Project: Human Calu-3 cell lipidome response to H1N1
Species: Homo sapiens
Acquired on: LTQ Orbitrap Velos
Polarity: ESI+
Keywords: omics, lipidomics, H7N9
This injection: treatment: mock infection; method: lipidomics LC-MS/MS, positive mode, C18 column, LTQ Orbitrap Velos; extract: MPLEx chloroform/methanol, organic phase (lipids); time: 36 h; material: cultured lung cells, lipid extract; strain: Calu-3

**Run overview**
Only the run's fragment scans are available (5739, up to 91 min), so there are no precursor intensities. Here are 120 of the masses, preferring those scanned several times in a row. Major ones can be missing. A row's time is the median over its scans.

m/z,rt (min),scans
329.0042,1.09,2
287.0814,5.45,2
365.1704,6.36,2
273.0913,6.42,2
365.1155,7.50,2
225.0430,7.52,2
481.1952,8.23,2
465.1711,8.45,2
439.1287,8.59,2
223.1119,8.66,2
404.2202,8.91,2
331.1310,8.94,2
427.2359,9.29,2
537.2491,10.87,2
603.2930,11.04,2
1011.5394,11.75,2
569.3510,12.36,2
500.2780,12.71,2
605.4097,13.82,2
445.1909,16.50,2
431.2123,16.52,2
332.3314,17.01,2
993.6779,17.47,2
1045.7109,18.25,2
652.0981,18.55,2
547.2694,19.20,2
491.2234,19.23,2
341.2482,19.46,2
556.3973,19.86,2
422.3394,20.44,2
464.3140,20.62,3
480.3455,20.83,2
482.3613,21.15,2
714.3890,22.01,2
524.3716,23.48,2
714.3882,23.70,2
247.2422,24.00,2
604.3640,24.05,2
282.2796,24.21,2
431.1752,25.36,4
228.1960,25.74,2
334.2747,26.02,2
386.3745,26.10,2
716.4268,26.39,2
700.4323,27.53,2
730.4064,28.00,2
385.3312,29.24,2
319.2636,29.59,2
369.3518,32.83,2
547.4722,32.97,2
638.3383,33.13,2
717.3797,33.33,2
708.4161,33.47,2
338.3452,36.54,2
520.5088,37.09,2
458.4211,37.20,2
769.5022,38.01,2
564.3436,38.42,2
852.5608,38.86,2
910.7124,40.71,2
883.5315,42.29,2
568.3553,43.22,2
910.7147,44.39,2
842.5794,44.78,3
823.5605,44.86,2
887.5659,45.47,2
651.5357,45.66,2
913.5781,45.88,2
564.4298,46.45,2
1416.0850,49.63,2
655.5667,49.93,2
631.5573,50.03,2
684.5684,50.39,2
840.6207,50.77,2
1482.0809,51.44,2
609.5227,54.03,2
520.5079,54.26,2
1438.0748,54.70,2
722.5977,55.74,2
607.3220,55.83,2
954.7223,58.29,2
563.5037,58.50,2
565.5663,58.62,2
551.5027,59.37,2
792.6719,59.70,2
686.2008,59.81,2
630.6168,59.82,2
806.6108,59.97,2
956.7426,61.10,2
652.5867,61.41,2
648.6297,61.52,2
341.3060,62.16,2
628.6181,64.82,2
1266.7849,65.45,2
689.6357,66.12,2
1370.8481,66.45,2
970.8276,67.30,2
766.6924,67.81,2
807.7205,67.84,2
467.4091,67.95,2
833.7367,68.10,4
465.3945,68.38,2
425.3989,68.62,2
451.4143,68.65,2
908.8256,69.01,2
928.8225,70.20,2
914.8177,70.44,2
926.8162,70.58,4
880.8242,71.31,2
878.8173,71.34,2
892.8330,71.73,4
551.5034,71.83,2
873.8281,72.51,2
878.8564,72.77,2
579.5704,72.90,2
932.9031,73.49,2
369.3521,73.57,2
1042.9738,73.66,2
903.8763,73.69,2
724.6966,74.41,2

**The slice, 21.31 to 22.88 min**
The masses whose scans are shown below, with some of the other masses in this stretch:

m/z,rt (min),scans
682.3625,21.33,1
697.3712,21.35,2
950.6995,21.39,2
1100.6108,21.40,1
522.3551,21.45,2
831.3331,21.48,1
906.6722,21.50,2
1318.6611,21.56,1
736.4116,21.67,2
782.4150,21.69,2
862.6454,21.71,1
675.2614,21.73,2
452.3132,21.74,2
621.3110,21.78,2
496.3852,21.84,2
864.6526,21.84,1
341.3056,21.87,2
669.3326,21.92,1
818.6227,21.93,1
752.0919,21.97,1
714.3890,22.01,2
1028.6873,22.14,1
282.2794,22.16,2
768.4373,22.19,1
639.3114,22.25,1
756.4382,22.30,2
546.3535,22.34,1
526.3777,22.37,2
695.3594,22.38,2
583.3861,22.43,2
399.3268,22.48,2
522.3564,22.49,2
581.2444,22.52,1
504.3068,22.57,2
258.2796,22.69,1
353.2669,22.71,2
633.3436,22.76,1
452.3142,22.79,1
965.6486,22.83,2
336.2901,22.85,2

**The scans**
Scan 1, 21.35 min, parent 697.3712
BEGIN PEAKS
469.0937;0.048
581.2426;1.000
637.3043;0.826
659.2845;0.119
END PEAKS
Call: No confident match or formula.

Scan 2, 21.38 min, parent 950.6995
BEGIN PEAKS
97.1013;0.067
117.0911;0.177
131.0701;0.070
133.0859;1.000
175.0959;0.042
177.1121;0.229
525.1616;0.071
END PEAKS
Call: Fragments with one fitting formula: 133.0859 C6H13O3+, 131.0701 C6H11O3+, 117.0911 C6H13O2+, 97.1013 C7H13+. Often a marker: 133.0859 (polyethylene glycol unit); isomers are possible.

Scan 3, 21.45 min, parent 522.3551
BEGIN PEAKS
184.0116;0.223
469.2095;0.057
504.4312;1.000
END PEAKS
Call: Ion formula C26H53NO7P+; adduct and structure open. This scan alone may not settle the call. Some main peaks are unassigned, so the spectrum may be mixed.

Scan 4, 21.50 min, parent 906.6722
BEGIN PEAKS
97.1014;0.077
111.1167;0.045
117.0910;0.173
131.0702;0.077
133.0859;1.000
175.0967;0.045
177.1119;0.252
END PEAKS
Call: C45H96NO16+; most likely C45H92O16 as [M+NH4]+. No structure assigned. Confidence 0.96. Class: Organooxygen compounds.
Candidates for C45H92O16 [M+NH4]+, with the chance of each: CCCCCCCCCCCCCCCOCCOCCOCCOCCOCCOCCOCCOCCOCCOCCOCCOCCOCCOCCOCCO 0.48; other 0.52
Peak formulas, by exact mass: 97.1014: C7H13+; 111.1167: C8H15+; 117.0910: C6H13O2+; 131.0702: C6H11O3+; 133.0859: C6H13O3+; 175.0967: C8H15O4+; 177.1119: C8H17O4+

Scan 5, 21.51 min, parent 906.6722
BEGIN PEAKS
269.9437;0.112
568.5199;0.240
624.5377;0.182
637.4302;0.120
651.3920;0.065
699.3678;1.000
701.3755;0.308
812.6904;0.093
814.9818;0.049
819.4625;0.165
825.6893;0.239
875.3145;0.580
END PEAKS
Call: Ion formula C45H96NO16+; adduct and structure open. This scan alone may not settle the call.

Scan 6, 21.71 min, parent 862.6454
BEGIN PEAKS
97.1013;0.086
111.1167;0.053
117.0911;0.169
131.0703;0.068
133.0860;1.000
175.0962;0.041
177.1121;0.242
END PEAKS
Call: C43H92NO15+; most likely C43H88O15 as [M+NH4]+. No structure assigned. Confidence 0.88. Class: Organooxygen compounds.
Candidates for C43H88O15 [M+NH4]+, with the chance of each: CCCCCCCCCCCCCCCOCCOCCOCCOCCOCCOCCOCCOCCOCCOCCOCCOCCOCCOCCO 0.43; other 0.57
Peak formulas, by exact mass: 97.1013: C7H13+; 111.1167: C8H15+; 117.0911: C6H13O2+; 131.0703: C6H11O3+; 133.0860: C6H13O3+; 175.0962: C8H15O4+; 177.1121: C8H17O4+

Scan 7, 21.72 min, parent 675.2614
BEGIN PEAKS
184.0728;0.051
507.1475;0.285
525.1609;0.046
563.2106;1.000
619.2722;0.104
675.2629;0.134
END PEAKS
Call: Candidate ion formulas, none certain: C32H44NaO14+ 0.18.

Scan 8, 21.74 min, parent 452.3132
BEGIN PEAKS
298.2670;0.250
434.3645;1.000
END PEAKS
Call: Tentative composition C22H47NO6P+. This scan alone may not settle the call. Some main peaks are unassigned, so the spectrum may be mixed.

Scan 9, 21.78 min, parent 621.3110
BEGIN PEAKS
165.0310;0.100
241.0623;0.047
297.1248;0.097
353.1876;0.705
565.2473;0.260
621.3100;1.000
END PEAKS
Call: Tentative composition C33H51O7P2+. Confidence 0.58.
Candidates for C33H50O7P2 [M+H]+, with the chance of each: CC(C)(C)c1ccc(OP2(=O)OCC3(CO2)COP(=O)(c2ccc(C(C)(C)C)cc2C(C)(C)C)OC3)c(C(C)(C)C)c1 (in silico) 0.14; other 0.86
Peak formulas, by exact mass: 165.0310: C5H10O4P+; 241.0623: C11H14O4P+; 297.1248: C15H22O4P+; 353.1876: C19H30O4P+; 565.2473: C29H43O7P2+ (C4H8 lost); 621.3100: C33H51O7P2+ precursor

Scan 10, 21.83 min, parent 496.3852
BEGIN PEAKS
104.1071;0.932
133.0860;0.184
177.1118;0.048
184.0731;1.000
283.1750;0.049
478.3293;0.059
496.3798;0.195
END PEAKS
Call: Fragments with one fitting formula: 133.0860 C6H13O3+, 104.1071 C5H14NO+. Often a marker: 133.0860 (polyethylene glycol unit), 104.1071 (choline); isomers are possible.

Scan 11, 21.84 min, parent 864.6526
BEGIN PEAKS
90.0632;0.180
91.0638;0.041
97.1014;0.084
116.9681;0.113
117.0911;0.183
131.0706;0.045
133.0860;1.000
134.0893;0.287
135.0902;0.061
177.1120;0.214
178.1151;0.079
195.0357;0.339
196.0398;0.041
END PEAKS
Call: Fragments with one fitting formula: 133.0860 C6H13O3+, 117.0911 C6H13O2+, 97.1014 C7H13+. Often a marker: 133.0860 (polyethylene glycol unit); isomers are possible.

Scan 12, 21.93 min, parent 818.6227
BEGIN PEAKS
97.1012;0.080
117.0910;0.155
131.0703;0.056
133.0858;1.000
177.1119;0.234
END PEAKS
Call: C41H88NO14+; most likely C41H84O14 as [M+NH4]+. No structure assigned. Confidence 0.85. Class: Organooxygen compounds.
Candidates for C41H84O14 [M+NH4]+, with the chance of each: CCCCCCCCCCCCCCCOCCOCCOCCOCCOCCOCCOCCOCCOCCOCCOCCOCCOCCO 0.43; other 0.57
Peak formulas, by exact mass: 97.1012: C7H13+; 117.0910: C6H13O2+; 131.0703: C6H11O3+; 133.0858: C6H13O3+; 177.1119: C8H17O4+

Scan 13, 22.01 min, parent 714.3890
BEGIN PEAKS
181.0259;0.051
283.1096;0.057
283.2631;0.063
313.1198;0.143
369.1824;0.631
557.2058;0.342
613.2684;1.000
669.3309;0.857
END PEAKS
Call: Candidate ion formulas, none certain: C30H61NNaO16+ 0.23. Neutral losses: C2H7N to 669.3309.

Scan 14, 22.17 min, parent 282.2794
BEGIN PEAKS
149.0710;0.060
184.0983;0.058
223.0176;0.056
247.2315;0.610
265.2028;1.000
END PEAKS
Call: Tentative composition C18H36NO+.

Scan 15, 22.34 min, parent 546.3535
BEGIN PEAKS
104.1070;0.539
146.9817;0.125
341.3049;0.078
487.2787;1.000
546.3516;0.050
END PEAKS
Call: LPC 18:0, C26H54NO7P, [M+Na]+ (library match). Class: lysophosphatidylcholine.
Peak formulas, by exact mass: 104.1070: C5H14NO+; 146.9817: C2H5NaO4P+; 341.3049: C21H41O3+; 487.2787: C23H45NaO7P+ (C3H9N lost); 546.3516: C26H54NNaO7P+ precursor

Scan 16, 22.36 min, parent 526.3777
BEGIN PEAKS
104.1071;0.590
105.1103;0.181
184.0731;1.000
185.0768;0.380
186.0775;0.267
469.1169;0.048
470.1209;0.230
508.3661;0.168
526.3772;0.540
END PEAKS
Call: Tentative composition C26H55NO7P+. Confidence 0.87. Class: Glycerophospholipids. The selected precursor is its M+2 isotope peak.

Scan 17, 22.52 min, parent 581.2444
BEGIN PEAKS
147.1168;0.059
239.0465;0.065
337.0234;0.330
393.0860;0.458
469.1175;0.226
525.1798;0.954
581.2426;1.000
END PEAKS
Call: Neutral losses: C4H8 to 525.1798. Fragments with one fitting formula: 147.1168 C11H15+.

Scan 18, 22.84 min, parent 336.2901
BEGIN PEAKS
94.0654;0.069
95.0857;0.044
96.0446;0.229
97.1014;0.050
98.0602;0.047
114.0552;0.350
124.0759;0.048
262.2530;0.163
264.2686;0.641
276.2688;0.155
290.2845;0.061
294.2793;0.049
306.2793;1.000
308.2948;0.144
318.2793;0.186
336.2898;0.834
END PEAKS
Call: Ion formula C21H38NO2+; adduct and structure open. Confidence 0.96.
Peak formulas, by exact mass: 94.0654: C6H8N+; 95.0857: C7H11+; 96.0446: C5H6NO+; 97.1014: C7H13+; 98.0602: C5H8NO+; 114.0552: C5H8NO2+; 124.0759: C7H10NO+; 262.2530: C18H32N+ (C3H6O2 lost); 264.2686: C18H34N+ (C3H4O2 lost); 276.2688: C19H34N+ (C2H4O2 lost); 290.2845: C20H36N+ (CH2O2 lost); 294.2793: C19H36NO+ (C2H2O lost); 306.2793: C20H36NO+ (CH2O lost); 308.2948: C20H38NO+ (CO lost); 318.2793: C21H36NO+ (H2O lost); 336.2898: C21H38NO2+ precursor

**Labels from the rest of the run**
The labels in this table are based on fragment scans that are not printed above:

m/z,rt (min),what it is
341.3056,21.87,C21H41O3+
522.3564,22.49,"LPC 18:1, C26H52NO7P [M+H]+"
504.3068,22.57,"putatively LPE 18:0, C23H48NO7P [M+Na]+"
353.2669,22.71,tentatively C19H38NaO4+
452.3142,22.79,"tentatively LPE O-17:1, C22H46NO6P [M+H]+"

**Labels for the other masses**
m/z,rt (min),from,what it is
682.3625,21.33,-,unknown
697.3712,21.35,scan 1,unknown
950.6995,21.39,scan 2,unknown
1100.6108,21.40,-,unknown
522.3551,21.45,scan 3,probably C26H53NO7P+ (the spectrum may be mixed)
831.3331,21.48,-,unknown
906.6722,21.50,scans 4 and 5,probably C45H92O16 [M+NH4]+
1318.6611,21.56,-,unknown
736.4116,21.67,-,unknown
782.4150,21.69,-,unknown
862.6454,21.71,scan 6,probably C43H88O15 [M+NH4]+
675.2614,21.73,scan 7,unknown
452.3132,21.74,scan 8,tentatively C22H47NO6P+ (the spectrum may be mixed)
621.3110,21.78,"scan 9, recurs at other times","tentatively C33H51O7P2+ (perhaps background, or a peak's tail)"
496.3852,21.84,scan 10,unknown
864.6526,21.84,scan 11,unknown
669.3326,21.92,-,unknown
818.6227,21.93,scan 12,probably C41H84O14 [M+NH4]+
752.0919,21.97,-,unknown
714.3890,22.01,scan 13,unknown
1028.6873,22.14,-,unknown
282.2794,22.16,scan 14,tentatively C18H36NO+
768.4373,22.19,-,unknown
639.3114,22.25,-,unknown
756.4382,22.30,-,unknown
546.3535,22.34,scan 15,"putatively LPC 18:0, C26H54NO7P [M+Na]+"
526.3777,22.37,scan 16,perhaps an isotope peak of C26H55NO7P+
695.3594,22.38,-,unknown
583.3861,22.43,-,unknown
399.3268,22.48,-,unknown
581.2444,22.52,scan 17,unknown
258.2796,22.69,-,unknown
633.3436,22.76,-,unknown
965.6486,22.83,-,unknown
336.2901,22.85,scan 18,C21H38NO2+